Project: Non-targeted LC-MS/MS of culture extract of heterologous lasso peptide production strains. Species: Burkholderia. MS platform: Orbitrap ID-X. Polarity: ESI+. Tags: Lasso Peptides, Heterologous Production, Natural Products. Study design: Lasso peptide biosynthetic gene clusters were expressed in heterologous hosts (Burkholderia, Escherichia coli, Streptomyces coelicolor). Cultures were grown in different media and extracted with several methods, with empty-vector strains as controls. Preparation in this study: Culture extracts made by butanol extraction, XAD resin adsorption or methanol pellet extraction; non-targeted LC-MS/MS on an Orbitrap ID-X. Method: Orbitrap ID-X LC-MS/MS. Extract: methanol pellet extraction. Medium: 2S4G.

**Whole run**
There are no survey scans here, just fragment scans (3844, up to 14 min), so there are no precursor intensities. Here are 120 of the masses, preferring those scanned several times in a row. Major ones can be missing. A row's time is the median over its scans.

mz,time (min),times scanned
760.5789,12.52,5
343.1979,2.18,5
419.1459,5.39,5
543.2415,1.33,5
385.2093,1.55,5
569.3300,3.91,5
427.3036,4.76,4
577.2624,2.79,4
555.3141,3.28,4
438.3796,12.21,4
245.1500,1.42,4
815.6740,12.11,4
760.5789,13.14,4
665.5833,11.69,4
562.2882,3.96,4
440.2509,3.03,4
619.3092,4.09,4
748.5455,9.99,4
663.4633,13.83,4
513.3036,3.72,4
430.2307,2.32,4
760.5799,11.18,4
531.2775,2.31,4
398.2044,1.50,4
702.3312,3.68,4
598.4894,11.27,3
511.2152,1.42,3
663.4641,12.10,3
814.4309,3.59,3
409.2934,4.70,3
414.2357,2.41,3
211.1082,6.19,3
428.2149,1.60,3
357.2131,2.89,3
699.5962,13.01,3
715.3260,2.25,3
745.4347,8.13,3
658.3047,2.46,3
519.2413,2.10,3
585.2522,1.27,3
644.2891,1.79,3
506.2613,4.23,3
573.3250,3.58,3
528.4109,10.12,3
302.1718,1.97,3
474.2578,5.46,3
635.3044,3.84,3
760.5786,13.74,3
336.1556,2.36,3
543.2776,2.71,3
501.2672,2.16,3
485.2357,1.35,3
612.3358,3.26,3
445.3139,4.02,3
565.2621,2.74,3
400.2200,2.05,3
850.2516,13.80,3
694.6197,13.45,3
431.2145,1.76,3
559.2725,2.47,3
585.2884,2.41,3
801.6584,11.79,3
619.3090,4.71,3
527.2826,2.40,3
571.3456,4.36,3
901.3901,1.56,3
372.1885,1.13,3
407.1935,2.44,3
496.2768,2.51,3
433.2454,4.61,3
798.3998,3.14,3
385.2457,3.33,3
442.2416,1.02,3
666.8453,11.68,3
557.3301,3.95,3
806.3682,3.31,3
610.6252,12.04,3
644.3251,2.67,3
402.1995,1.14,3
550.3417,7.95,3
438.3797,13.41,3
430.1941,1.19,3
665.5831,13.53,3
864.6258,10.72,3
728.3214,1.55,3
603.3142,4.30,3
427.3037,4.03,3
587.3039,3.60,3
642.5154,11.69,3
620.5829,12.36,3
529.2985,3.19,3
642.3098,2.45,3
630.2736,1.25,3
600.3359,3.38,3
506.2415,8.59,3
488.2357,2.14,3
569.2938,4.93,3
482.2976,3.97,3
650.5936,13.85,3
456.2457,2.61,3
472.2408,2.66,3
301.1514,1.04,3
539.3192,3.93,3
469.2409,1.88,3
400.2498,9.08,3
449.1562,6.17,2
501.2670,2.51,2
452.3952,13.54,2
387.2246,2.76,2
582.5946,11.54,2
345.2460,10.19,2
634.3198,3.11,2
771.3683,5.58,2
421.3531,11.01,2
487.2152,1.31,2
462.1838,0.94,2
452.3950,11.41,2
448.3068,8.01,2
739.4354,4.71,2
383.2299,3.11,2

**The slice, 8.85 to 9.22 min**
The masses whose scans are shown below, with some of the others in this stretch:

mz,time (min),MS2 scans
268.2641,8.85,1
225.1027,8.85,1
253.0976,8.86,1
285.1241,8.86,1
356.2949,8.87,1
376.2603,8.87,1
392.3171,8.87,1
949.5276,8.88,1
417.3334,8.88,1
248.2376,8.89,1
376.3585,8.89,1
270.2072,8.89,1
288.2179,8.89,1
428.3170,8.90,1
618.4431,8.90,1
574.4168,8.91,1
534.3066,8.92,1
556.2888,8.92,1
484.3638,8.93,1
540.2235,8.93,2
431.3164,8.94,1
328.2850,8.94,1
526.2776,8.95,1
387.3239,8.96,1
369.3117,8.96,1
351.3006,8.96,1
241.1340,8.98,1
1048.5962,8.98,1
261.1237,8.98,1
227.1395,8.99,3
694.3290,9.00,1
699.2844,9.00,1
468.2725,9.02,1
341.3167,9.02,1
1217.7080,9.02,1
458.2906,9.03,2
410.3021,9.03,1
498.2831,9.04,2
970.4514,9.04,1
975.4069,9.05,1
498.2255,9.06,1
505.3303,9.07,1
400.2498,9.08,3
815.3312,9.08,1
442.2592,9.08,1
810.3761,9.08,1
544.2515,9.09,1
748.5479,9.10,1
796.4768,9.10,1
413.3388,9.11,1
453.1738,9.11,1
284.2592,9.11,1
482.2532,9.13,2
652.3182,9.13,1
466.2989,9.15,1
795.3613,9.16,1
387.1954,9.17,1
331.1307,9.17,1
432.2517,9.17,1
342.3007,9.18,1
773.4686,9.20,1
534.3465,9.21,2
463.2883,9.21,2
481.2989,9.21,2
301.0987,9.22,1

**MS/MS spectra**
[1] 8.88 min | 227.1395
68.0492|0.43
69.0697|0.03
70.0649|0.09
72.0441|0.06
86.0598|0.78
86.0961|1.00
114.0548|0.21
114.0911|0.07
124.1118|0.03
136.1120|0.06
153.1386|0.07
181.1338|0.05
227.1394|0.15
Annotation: Formula C11H18N2O3, ion [M+H]+. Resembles cyclo(L-Leu-L-4-Hyp) (CC(C)CC1NC(=O)C2CC(O)CN2C1=O) but not peak for peak; possibly an isomer. Compound class: Organic acids and derivatives > Carboxylic acids and derivatives.
Assigned peaks: 68.0492 C4H6N+ loss of C7H13NO3; 69.0697 C5H9+ loss of C6H10N2O3; 70.0649 C4H8N+ loss of C7H11NO3; 72.0441 C3H6NO+ loss of C8H13NO2; 86.0598 C4H8NO+ loss of C7H11NO2; 86.0961 C5H12N+ loss of C6H7NO3; 114.0548 C5H8NO2+ loss of C6H11NO; 114.0911 C6H12NO+ loss of C5H7NO2; 124.1118 C8H14N+ loss of C3H5NO3; 136.1120 C9H14N+ loss of C2H5NO3; 153.1386 C9H17N2+ loss of C2H2O3; 181.1338 C10H17N2O+ loss of CH2O2; 227.1394 C11H19N2O3+ (precursor)

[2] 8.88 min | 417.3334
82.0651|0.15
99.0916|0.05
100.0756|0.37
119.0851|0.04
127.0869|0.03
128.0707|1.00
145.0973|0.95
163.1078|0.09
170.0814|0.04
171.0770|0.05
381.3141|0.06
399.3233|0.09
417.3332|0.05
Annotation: Ion C22H45N2O5+; neutral C22H44N2O5, RDBE 2; structure open.
Assigned peaks: 82.0651 C5H8N+; 99.0916 C5H11N2+; 100.0756 C5H10NO+; 128.0707 C6H10NO2+; 145.0973 C6H13N2O2+; 163.1078 C6H15N2O3+; 171.0770 C7H11N2O3+; 399.3233 C22H43N2O4+ loss of H2O; 417.3332 C22H45N2O5+ (precursor)

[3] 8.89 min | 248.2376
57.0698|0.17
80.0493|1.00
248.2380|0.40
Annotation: Ion formula C17H30N+; adduct and structure open. Estimated probability 1.00. Likely class: Pyridines and derivatives.
Assigned peaks: 57.0698 C4H9+ loss of C13H21N; 80.0493 C5H6N+ loss of C12H24; 248.2380 C17H30N+ (precursor)

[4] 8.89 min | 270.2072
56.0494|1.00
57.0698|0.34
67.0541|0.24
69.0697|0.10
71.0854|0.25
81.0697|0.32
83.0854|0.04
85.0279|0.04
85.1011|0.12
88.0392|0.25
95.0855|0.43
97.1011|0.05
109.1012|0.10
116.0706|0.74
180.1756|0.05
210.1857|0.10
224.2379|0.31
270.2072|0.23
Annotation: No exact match. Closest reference: Thr-C10:0, CCCCCCCCCC(=O)NC(C(=O)O)C(C)O ([M+H-H2O]+ 256.1907), shifted by +14.0157 (+CH2). Ion formula C15H28NO3+. Treat the relationship as a lead only.
Assigned peaks: 56.0494 C3H6N+; 57.0698 C4H9+; 67.0541 C5H7+; 69.0697 C5H9+; 71.0854 C5H11+ loss of C10H17NO3; 81.0697 C6H9+ loss of C9H19NO3; 83.0854 C6H11+ loss of C9H17NO3; 85.0279 C4H5O2+ loss of C11H23NO; 85.1011 C6H13+ loss of C9H15NO3; 88.0392 C3H6NO2+ loss of C12H22O; 95.0855 C7H11+ loss of C8H17NO3; 97.1011 C7H13+ loss of C8H15NO3; 109.1012 C8H13+ loss of C7H15NO3; 116.0706 C5H10NO2+ loss of C10H18O; 270.2072 C15H28NO3+ (precursor)

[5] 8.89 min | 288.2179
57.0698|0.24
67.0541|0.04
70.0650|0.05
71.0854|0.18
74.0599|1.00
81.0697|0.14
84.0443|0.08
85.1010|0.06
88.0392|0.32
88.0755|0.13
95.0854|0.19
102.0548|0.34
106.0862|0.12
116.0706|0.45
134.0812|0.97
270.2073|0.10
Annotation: Level 3: related to the [M+H]+ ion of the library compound, CCCCCCCCCC(=O)NC(CCO)C(=O)O, with +CH2 (+14.0157 Da). Formula C15H29NO4, [M+H]+. Reads as one more CH2 (methylated form or homolog). The formula is firmer than the structure.
Assigned peaks: 57.0698 C4H9+; 67.0541 C5H7+; 70.0650 C4H8N+; 71.0854 C5H11+; 74.0599 C3H8NO+; 81.0697 C6H9+; 84.0443 C4H6NO+; 85.1010 C6H13+; 88.0392 C3H6NO2+; 88.0755 C4H10NO+; 95.0854 C7H11+ loss of C8H19NO4; 102.0548 C4H8NO2+ loss of C11H22O2; 116.0706 C5H10NO2+ loss of C10H20O2; 134.0812 C5H12NO3+ loss of C10H18O; 270.2073 C15H28NO3+ loss of H2O

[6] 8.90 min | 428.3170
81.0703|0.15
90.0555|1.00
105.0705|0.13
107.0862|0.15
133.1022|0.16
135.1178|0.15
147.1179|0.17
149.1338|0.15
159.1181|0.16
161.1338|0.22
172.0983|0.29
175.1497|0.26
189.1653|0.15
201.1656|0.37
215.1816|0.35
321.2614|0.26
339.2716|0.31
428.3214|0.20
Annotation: Ion formula C27H42NO3+; adduct and structure open. A better scan would help confirm this.

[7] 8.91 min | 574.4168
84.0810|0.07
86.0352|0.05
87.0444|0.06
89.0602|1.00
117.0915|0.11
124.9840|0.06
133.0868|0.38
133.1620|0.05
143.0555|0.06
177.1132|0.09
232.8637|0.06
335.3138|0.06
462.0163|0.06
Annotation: C27H60NO11+; most likely C27H56O11 as [M+NH4]+. No structure assigned. A better scan would help confirm this. Estimated probability 0.77.
Assigned peaks: 87.0444 C4H7O2+; 89.0602 C4H9O2+; 117.0915 C6H13O2+; 133.0868 C6H13O3+; 177.1132 C8H17O4+

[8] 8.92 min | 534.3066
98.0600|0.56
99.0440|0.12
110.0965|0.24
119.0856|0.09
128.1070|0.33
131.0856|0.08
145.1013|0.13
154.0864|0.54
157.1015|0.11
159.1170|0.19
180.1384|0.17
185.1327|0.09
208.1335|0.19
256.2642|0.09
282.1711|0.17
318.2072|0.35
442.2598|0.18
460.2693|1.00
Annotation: C29H44NO8+; most likely C29H43NO8 as [M+H]+. No structure assigned. Estimated probability 0.83.
Structure candidates for C29H43NO8 [M+H]+, most likely first: CCC(=O)OC(C)C=CC(=O)NC1CC(C)C(CC=C(C)C=CC2CC3(CO3)CC(CC(=O)O)O2)OC1C (in silico), p=0.07; CC(=O)OC(C)C=CC(=O)NC1CC(C)C(CC=C(C)C=CC2OC(CC(=O)O)CC3(CO3)C2C)OC1C, p=0.03; CC(=O)OC(C)C=CC(=O)NC1CC(C)C(CC=C(C)C=CC2CC3(CC(CC(=O)O)O2)OC3C)OC1C, p=0.03; other, p=0.87
Assigned peaks: 98.0600 C5H8NO+; 99.0440 C5H7O2+; 110.0965 C7H12N+; 119.0856 C9H11+; 128.1070 C7H14NO+; 131.0856 C10H11+; 145.1013 C11H13+; 154.0864 C8H12NO2+; 157.1015 C12H13+; 159.1170 C12H15+; 180.1384 C11H18NO+; 185.1327 C14H17+; 208.1335 C12H18NO2+; 256.2642 C16H34NO+; 282.1711 C15H24NO4+; 318.2072 C19H28NO3+; 442.2598 C26H36NO5+ loss of C3H8O3; 460.2693 C26H38NO6+ loss of C3H6O2

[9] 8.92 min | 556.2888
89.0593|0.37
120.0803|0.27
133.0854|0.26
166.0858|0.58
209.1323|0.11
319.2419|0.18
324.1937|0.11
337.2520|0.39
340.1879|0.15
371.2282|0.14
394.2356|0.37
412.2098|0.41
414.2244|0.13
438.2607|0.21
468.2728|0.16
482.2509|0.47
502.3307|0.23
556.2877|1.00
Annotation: Appears at about the same time as scan 8, and together they fit one molecule, C29H43NO8, as [M+H]+ there and [M+Na]+ here. So this ion is probably C29H43NNaO8+.
Assigned peaks: 120.0803 C8H10N+; 166.0858 C9H12NO2+; 209.1323 C16H17+; 319.2419 C24H31+; 324.1937 C19H27NNaO2+; 337.2520 C24H33O+; 340.1879 C19H27NNaO3+; 394.2356 C23H33NNaO3+ loss of C6H10O5; 412.2098 C22H31NNaO5+ loss of C7H12O3; 414.2244 C22H33NNaO5+ loss of C7H10O3; 438.2607 C25H37NNaO4+ loss of C4H6O4; 482.2509 C26H37NNaO6+ loss of C3H6O2; 556.2877 C29H43NNaO8+ (precursor)

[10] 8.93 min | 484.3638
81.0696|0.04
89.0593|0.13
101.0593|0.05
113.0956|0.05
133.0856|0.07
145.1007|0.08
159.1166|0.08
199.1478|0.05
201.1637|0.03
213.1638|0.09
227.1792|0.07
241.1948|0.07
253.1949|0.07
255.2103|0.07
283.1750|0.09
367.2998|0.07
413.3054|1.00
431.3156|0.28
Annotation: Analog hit: trihydroxycholestanoic acid | CC(CCCC(C)C1CCC2C3C(O)CC4CC(O)CCC4(C)C3CC(O)C12C)C(=O)O | [M+NH4]+ | delta +15.9949 | +O. So [M+NH4]+ of C27H46O6. Likely change: an extra oxygen (hydroxylated or oxidized form). The link is tentative.
Assigned peaks: 81.0696 C6H9+; 113.0956 C7H13O+; 145.1007 C11H13+; 159.1166 C12H15+; 199.1478 C15H19+; 201.1637 C15H21+; 213.1638 C16H21+; 227.1792 C17H23+; 241.1948 C18H25+; 253.1949 C19H25+; 255.2103 C19H27+; 413.3054 C27H41O3+; 431.3156 C27H43O4+ loss of 2 H2O + NH3

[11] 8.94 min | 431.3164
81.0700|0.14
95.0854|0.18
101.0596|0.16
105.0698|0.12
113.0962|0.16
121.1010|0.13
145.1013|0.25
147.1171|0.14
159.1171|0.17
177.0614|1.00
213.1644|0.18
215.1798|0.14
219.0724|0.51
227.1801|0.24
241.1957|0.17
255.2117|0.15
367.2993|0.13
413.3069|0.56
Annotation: Comes out with scan 10, and together they fit one molecule, C27H46O6, as [M+NH4]+ there and [M+H-2H2O]+ here. The ion is then C27H43O4+.
Structure candidates, most likely first: CC(CCCC(C)(O)C(=O)O)C1CCC2C3C(O)CC4CC(O)CCC4(C)C3CC(O)C12C as [M+H-2H2O]+, p=0.12; CC(=CCCC(C)C1CCC2C3C(O)CC4CC(O)CCC4(C)C3CC(O)C12C)C(=O)O as [M+H-H2O]+, p=0.04; CC(CCC(O)C(C)C(=O)O)C1CCC2C3C(O)CC4CC(O)CCC4(C)C3CC(O)C12C as [M+H-2H2O]+, p=0.03; other, p=0.81
Assigned peaks: 81.0700 C6H9+; 95.0854 C7H11+; 101.0596 C5H9O2+; 105.0698 C8H9+; 113.0962 C7H13O+; 121.1010 C9H13+; 145.1013 C11H13+; 147.1171 C11H15+; 159.1171 C12H15+; 213.1644 C16H21+; 215.1798 C16H23+; 227.1801 C17H23+; 241.1957 C18H25+ loss of C9H18O4; 255.2117 C19H27+ loss of C8H16O4; 367.2993 C26H39O+ loss of CH2O2 + H2O

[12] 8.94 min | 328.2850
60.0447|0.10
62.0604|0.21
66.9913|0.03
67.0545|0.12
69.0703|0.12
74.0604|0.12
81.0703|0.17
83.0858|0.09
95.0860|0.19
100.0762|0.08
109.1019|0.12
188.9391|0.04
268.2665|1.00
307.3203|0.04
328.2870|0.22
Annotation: Ion formula C19H38NO3+; adduct and structure open. Estimated probability 0.98.
Assigned peaks: 60.0447 C2H6NO+; 62.0604 C2H8NO+; 67.0545 C5H7+; 69.0703 C5H9+; 74.0604 C3H8NO+; 81.0703 C6H9+; 83.0858 C6H11+; 95.0860 C7H11+; 100.0762 C5H10NO+; 109.1019 C8H13+; 328.2870 C19H38NO3+ (precursor)

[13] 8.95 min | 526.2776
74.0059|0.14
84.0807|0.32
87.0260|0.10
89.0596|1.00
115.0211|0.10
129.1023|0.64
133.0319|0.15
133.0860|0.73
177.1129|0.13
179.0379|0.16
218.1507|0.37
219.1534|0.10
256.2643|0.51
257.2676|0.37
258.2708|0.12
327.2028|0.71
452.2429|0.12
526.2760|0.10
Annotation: Best ion formula, uncertain: C28H41NNaO7+. This ion alone may not settle the call. Estimated probability 0.88.
Assigned peaks: 84.0807 C5H10N+; 218.1507 C12H21NNaO+; 256.2643 C16H34NO+; 452.2429 C27H34NO5+; 526.2760 C28H41NNaO7+ (precursor)

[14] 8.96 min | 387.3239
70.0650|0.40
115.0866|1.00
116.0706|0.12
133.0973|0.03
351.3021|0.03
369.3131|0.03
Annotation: [M+H]+ of C21H42N2O4. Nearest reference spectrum 3-hydroxyhexadecanoyl ornithine, CCCCCCCCCCCCCC(O)CC(=O)NC(CCCN)C(=O)O; the fit is partial, so an isomer is as likely. Chain, branch and double-bond positions are not determined.
Assigned peaks: 70.0650 C4H8N+; 115.0866 C5H11N2O+; 116.0706 C5H10NO2+; 133.0973 C5H13N2O2+; 351.3021 C21H39N2O2+ loss of 2 H2O

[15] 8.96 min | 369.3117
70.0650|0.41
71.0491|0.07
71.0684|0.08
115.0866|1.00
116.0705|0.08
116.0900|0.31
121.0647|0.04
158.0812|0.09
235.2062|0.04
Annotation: Ion formula C21H41N2O3+; adduct and structure open. Estimated probability 0.95. Likely class: Carboxylic acids and derivatives.
Assigned peaks: 70.0650 C4H8N+; 71.0491 C4H7O+; 115.0866 C5H11N2O+; 116.0705 C5H10NO2+; 121.0647 C8H9O+; 158.0812 C7H12NO3+; 235.2062 C16H27O+ loss of C5H14N2O2

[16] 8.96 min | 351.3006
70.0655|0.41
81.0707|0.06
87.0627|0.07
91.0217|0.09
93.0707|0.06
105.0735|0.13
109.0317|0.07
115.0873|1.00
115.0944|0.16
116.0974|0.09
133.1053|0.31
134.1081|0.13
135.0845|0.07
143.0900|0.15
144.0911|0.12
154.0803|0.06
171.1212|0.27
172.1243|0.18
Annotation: Ion formula C21H39N2O2+; adduct and structure open. This ion alone may not settle the call. Estimated probability 0.91.
Assigned peaks: 70.0655 C4H8N+; 81.0707 C6H9+; 93.0707 C7H9+; 115.0873 C5H11N2O+; 172.1243 C13H16+•

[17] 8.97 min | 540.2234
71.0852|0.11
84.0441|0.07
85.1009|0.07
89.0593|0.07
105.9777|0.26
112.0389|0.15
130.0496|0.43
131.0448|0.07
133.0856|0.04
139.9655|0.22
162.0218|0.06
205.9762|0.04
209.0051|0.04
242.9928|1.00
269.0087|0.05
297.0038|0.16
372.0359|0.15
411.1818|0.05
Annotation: Small ions: 130.0496 C5H8NO3+, 112.0389 C5H6NO2+, 89.0593 C4H9O2+, 85.1009 C6H13+, 84.0441 C4H6NO+, 71.0852 C5H11+.

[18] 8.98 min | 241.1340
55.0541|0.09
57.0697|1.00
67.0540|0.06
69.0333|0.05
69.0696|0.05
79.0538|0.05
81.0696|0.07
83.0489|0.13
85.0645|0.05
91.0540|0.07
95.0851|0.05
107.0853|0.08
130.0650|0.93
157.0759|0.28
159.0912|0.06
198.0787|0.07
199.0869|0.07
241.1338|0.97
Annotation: [M+H]+ of C15H16N2O; best candidate, uncertain: Labradorin 1, CC(C)Cc1ncc(-c2c[nH]c3ccccc23)o1. Estimated probability 0.65.
Structure candidates for C15H16N2O [M+H]+, most likely first: Labradorin 1, CC(C)Cc1ncc(-c2c[nH]c3ccccc23)o1, p=0.65; 1-(3-methylbutanoyl)-2H-quinoline-2-carbonitrile, CC(C)CC(=O)N1c2ccccc2C=CC1C#N, p=0.06; 2-butyl-5-(1H-indol-3-yl)-1,3-oxazole, CCCCc1ncc(-c2c[nH]c3ccccc23)o1, p=0.05; other, p=0.24
Assigned peaks: 55.0541 C4H7+ loss of C11H10N2O; 57.0697 C4H9+ loss of C11H8N2O; 67.0540 C5H7+ loss of C10H10N2O; 69.0333 C4H5O+ loss of C11H12N2; 69.0696 C5H9+ loss of C10H8N2O; 79.0538 C6H7+ loss of C9H10N2O; 81.0696 C6H9+ loss of C9H8N2O; 83.0489 C5H7O+ loss of C10H10N2; 85.0645 C5H9O+ loss of C10H8N2; 91.0540 C7H7+ loss of C8H10N2O; 95.0851 C7H11+ loss of C8H6N2O; 107.0853 C8H11+ loss of C7H6N2O; 130.0650 C9H8N+ loss of C6H9NO; 157.0759 C10H9N2+ loss of C5H8O; 159.0912 C10H11N2+ loss of C5H6O; 199.0869 C12H11N2O+ loss of C3H6; 241.1338 C15H17N2O+ (precursor)

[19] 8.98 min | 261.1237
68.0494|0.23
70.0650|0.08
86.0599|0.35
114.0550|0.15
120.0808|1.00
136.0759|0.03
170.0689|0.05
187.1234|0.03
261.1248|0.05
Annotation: C14H17N2O3+; most likely C14H16N2O3 as [M+H]+. No structure assigned. Estimated probability 0.92. Likely class: Carboxylic acids and derivatives.
Assigned peaks: 68.0494 C4H6N+ loss of C10H11NO3; 70.0650 C4H8N+ loss of C10H9NO3; 86.0599 C4H8NO+ loss of C10H9NO2; 114.0550 C5H8NO2+ loss of C9H9NO; 120.0808 C8H10N+ loss of C6H7NO3; 261.1248 C14H17N2O3+ (precursor)

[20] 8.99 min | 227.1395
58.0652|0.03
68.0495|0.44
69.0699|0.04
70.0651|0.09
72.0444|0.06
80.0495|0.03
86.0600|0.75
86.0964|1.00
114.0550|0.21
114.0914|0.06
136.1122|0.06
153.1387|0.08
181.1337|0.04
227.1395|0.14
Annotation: Tentative: cyclo(L-Leu-L-4-Hyp) (C11H18N2O3, [M+H]+), CC(C)CC1NC(=O)C2CC(O)CN2C1=O, or a close isomer. Belongs to Organic acids and derivatives > Carboxylic acids and derivatives.
Assigned peaks: 58.0652 C3H8N+ loss of C8H11NO3; 68.0495 C4H6N+ loss of C7H13NO3; 69.0699 C5H9+ loss of C6H10N2O3; 70.0651 C4H8N+ loss of C7H11NO3; 72.0444 C3H6NO+ loss of C8H13NO2; 80.0495 C5H6N+ loss of C6H13NO3; 86.0600 C4H8NO+ loss of C7H11NO2; 86.0964 C5H12N+ loss of C6H7NO3; 114.0550 C5H8NO2+ loss of C6H11NO; 114.0914 C6H12NO+ loss of C5H7NO2; 136.1122 C9H14N+ loss of C2H5NO3; 153.1387 C9H17N2+ loss of C2H2O3; 181.1337 C10H17N2O+ loss of CH2O2; 227.1395 C11H19N2O3+ (precursor)

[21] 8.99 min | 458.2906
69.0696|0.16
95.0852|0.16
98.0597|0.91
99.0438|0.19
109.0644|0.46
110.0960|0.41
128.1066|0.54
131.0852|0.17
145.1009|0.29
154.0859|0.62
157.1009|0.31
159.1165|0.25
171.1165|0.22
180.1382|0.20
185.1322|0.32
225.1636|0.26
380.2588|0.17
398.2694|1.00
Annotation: Ion formula C27H40NO5+; adduct and structure open. Estimated probability 1.00.
Assigned peaks: 69.0696 C5H9+; 95.0852 C7H11+; 98.0597 C5H8NO+; 99.0438 C5H7O2+; 109.0644 C7H9O+; 110.0960 C7H12N+; 128.1066 C7H14NO+; 131.0852 C10H11+; 145.1009 C11H13+; 154.0859 C8H12NO2+; 157.1009 C12H13+; 159.1165 C12H15+; 171.1165 C13H15+; 180.1382 C11H18NO+; 185.1322 C14H17+; 225.1636 C17H21+; 380.2588 C25H34NO2+ loss of C2H6O3; 398.2694 C25H36NO3+ loss of C2H4O2

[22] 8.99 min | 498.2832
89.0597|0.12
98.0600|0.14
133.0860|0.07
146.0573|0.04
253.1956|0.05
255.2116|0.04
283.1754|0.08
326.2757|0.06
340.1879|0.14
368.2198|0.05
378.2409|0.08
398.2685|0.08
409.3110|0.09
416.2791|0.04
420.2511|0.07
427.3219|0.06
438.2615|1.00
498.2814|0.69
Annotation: C27H41NNaO6+; most likely C27H41NO6 as [M+Na]+. No structure assigned. Estimated probability 0.97.
Structure candidates for C27H41NO6 [M+Na]+, most likely first: CC(=O)OC(C)C=CC(=O)NC1CC(C)C(CC=C(C)C=CC2CC3(CCO2)OC3C)OC1C, p=0.04; CC(=O)CC1CC2(CO2)CC(C=CC(C)=CCC2OC(C)C(NC(=O)C=CC(C)O)CC2C)O1, p=0.04; CC(=O)OC(C)C=CC(=O)NC1CCC(CC=C(C)C=CC2OC(C)(C)CC3(CO3)C2O)CC1, p=0.04; other, p=0.88
Assigned peaks: 98.0600 C5H8NO+; 253.1956 C19H25+; 340.1879 C19H27NNaO3+ loss of C8H14O3; 368.2198 C21H31NNaO3+ loss of C6H10O3; 378.2409 C23H33NNaO2+ loss of C4H8O4; 398.2685 C25H36NO3+ loss of C2H5NaO3; 416.2791 C25H38NO4+ loss of C2H3NaO2; 420.2511 C25H35NNaO3+ loss of C2H6O3; 438.2615 C25H37NNaO4+ loss of C2H4O2; 498.2814 C27H41NNaO6+ (precursor)

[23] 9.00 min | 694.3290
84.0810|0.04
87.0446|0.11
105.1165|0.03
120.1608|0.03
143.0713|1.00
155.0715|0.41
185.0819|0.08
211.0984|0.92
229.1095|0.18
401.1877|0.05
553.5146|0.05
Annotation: Best ion formula, uncertain: C31H52NO16+. Estimated probability 0.51.
Assigned peaks: 87.0446 C4H7O2+; 143.0713 C7H11O3+; 211.0984 C14H13NO+•; 229.1095 C14H15NO2+•

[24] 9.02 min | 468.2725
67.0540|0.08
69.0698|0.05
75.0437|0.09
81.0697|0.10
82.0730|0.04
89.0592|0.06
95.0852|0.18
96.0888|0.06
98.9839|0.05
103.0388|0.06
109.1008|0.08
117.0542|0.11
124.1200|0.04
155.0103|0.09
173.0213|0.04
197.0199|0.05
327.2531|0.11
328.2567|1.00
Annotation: Ion formula C21H43NO8P+; adduct and structure open.

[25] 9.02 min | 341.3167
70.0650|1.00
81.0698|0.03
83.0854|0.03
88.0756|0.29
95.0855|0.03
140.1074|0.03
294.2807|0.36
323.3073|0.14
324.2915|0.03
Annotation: C20H41N2O2+; most likely C20H40N2O2 as [M+H]+. No structure assigned. Estimated probability 0.87.
Assigned peaks: 70.0650 C4H8N+; 88.0756 C4H10NO+

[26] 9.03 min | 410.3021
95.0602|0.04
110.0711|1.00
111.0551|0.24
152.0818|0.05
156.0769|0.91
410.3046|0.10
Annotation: Level 3: related to the [M+H]+ ion of 3-hydroxytetradecanoyl histidine, CCCCCCCCCCCC(O)CC(=O)NC(Cc1c[nH]cn1)C(=O)O, with +C2H4 (+28.0313 Da). So [M+H]+ of C22H39N3O4. Most simply C2H4 more (chain two carbons longer, or two methyls), position undetermined.
Assigned peaks: 95.0602 C5H7N2+; 110.0711 C5H8N3+; 111.0551 C5H7N2O+; 152.0818 C7H10N3O+; 156.0769 C6H10N3O2+; 410.3046 C22H40N3O4+ (precursor)

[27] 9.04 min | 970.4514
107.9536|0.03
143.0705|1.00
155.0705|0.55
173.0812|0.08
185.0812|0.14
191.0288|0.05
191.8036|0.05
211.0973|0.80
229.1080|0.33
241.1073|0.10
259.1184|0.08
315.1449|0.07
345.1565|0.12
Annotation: Small ions: 155.0705 C8H11O3+, 143.0705 C7H11O3+.

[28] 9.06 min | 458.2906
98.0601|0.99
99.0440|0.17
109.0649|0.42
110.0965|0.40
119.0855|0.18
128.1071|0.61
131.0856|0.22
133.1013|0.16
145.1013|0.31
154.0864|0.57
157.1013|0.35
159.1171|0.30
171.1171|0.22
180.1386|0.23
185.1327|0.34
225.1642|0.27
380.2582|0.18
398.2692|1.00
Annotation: Ion formula C27H40NO5+; adduct and structure open. Estimated probability 1.00.
Assigned peaks: 98.0601 C5H8NO+; 99.0440 C5H7O2+; 109.0649 C7H9O+; 110.0965 C7H12N+; 119.0855 C9H11+; 128.1071 C7H14NO+; 131.0856 C10H11+; 133.1013 C10H13+; 145.1013 C11H13+; 154.0864 C8H12NO2+; 157.1013 C12H13+; 159.1171 C12H15+; 171.1171 C13H15+; 180.1386 C11H18NO+; 185.1327 C14H17+; 225.1642 C17H21+; 380.2582 C25H34NO2+ loss of C2H6O3; 398.2692 C25H36NO3+ loss of C2H4O2

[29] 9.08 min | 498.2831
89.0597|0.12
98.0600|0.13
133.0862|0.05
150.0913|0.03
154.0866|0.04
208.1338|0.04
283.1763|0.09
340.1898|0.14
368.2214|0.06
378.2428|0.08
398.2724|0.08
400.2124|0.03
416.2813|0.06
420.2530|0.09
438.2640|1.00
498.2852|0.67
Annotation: C27H41NNaO6+; most likely C27H41NO6 as [M+Na]+. No structure assigned. Estimated probability 1.00.
Structure candidates for C27H41NO6 [M+Na]+, most likely first: CC(=O)OC(C)C=CC(=O)NC1CC(C)C(CC=C(C)C=CC2CC3(CCO2)OC3C)OC1C, p=0.04; CC(=O)CC1CC2(CO2)CC(C=CC(C)=CCC2OC(C)C(NC(=O)C=CC(C)O)CC2C)O1, p=0.04; CC(=O)OC(C)C=CC(=O)NC1CCC(CC=C(C)C=CC2OC(C)(C)CC3(CO3)C2O)CC1, p=0.04; other, p=0.88
Assigned peaks: 98.0600 C5H8NO+; 368.2214 C23H30NO3+; 378.2428 C25H32NO2+; 416.2813 C25H38NO4+ loss of C2H3NaO2; 420.2530 C27H34NO3+; 438.2640 C27H36NO4+; 498.2852 C27H41NNaO6+ (precursor)

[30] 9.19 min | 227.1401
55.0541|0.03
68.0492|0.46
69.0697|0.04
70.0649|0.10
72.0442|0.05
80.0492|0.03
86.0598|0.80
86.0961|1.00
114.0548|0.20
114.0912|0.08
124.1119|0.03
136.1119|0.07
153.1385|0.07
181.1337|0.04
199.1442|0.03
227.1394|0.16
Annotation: Level 3: C11H18N2O3 | [M+H]+ | cyclo(L-Leu-L-4-Hyp) or isomer | CC(C)CC1NC(=O)C2CC(O)CN2C1=O. Belongs to Carboxylic acids and derivatives.
Assigned peaks: 68.0492 C4H6N+ loss of C7H13NO3; 69.0697 C5H9+ loss of C6H10N2O3; 70.0649 C4H8N+ loss of C7H11NO3; 72.0442 C3H6NO+ loss of C8H13NO2; 80.0492 C5H6N+ loss of C6H13NO3; 86.0598 C4H8NO+ loss of C7H11NO2; 86.0961 C5H12N+ loss of C6H7NO3; 114.0548 C5H8NO2+ loss of C6H11NO; 114.0912 C6H12NO+ loss of C5H7NO2; 124.1119 C8H14N+ loss of C3H5NO3; 136.1119 C9H14N+ loss of C2H5NO3; 153.1385 C9H17N2+ loss of C2H2O3; 181.1337 C10H17N2O+ loss of CH2O2; 199.1442 C10H19N2O2+ loss of CO; 227.1394 C11H19N2O3+ (precursor)

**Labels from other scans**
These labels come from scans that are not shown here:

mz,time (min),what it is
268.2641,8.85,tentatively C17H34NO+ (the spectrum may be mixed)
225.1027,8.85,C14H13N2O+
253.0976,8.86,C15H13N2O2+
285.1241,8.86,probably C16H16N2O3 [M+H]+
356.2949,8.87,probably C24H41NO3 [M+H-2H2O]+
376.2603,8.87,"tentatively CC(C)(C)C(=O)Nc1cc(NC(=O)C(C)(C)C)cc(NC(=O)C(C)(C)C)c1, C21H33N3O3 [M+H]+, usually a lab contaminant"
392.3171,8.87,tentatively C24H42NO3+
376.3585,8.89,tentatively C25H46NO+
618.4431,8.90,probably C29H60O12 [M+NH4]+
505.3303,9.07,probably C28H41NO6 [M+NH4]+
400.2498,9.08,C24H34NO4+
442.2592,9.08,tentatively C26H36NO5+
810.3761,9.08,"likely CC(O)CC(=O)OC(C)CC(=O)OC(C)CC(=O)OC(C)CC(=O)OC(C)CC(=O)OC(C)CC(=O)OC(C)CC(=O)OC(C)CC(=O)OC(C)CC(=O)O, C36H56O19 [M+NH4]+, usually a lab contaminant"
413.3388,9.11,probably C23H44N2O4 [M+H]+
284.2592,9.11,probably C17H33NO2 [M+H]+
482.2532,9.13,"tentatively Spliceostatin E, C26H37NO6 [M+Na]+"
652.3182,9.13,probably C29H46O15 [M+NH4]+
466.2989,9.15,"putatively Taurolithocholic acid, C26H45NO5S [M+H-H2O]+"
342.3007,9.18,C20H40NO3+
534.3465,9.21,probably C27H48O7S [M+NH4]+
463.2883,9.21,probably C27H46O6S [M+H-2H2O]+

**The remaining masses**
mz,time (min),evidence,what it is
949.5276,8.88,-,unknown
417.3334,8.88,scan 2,C22H45N2O5+
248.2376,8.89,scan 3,C17H30N+
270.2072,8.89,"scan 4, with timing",probably [M+H-H2O]+ of the molecule that gives 288.2179 (C15H29NO4)
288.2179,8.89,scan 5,probably C15H29NO4 [M+H]+
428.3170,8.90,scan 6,probably C27H42NO3+
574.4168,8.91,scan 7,probably C27H56O11 [M+NH4]+
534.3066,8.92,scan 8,probably C29H43NO8 [M+H]+
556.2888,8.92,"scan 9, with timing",probably [M+Na]+ of the molecule that gives 534.3066 (C29H43NO8)
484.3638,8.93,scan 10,probably C27H46O6 [M+NH4]+
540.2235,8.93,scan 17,unknown
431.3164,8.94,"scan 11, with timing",probably [M+H-2H2O]+ of the molecule that gives 484.3638 (C27H46O6)
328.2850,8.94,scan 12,C19H38NO3+
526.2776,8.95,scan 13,tentatively C28H41NNaO7+
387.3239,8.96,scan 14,"tentatively 3-hydroxyhexadecanoyl ornithine or an isomer, C21H42N2O4 [M+H]+"
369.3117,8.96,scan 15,C21H41N2O3+
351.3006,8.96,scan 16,probably C21H39N2O2+
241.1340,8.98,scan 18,"tentatively Labradorin 1, C15H16N2O [M+H]+"
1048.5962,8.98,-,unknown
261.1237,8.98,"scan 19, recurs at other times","probably C14H16N2O3 [M+H]+ (perhaps background, or a peak's tail)"
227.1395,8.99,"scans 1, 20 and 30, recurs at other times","tentatively cyclo(L-Leu-L-4-Hyp) or an isomer, C11H18N2O3 [M+H]+ (perhaps background, or a peak's tail)"
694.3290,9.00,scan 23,tentatively C31H52NO16+
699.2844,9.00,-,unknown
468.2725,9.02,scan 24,probably C21H43NO8P+
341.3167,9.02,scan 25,probably C20H40N2O2 [M+H]+
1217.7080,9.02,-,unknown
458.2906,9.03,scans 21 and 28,C27H40NO5+
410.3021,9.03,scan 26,probably C22H39N3O4 [M+H]+
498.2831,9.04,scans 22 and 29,probably C27H41NO6 [M+Na]+
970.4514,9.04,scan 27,unknown
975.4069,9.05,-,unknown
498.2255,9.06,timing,probably [M+K]+ of the molecule that gives 482.2532 (tentatively Spliceostatin E)
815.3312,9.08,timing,"probably [M+Na]+ of the molecule that gives 810.3761 (C36H56O19), usually a lab contaminant"
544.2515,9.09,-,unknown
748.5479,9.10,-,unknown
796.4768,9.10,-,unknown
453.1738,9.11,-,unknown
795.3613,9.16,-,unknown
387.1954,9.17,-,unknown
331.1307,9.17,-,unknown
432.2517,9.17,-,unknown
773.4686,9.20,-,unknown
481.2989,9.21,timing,probably [M+H-2H2O]+ of the molecule that gives 534.3465 (C27H48O7S)
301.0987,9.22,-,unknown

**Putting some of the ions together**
- At 8.89 min, 2 masses probably come from one molecule, C15H29NO4: 288.2179 [M+H]+ and 270.2072 [M+H-H2O]+.
- At 8.92 min, 2 masses probably come from one molecule, C29H43NO8: 534.3066 [M+H]+ and 556.2888 [M+Na]+.
- At 8.93 min, 2 masses probably come from one molecule, C27H46O6: 484.3638 [M+NH4]+ and 431.3164 [M+H-2H2O]+.
- At 9.08 min, 2 masses probably come from one molecule, likely CC(O)CC(=O)OC(C)CC(=O)OC(C)CC(=O)OC(C)CC(=O)OC(C)CC(=O)OC(C)CC(=O)OC(C)CC(=O)OC(C)CC(=O)OC(C)CC(=O)O (C36H56O19), usually a lab contaminant: 810.3761 [M+NH4]+ and 815.3312 [M+Na]+.
- At 9.13 min, 2 masses probably come from one molecule, tentatively Spliceostatin E (C26H37NO6): 482.2532 [M+Na]+ and 498.2255 [M+K]+.
- At 9.21 min, 2 masses probably come from one molecule, C27H48O7S: 534.3465 [M+NH4]+ and 481.2989 [M+H-2H2O]+.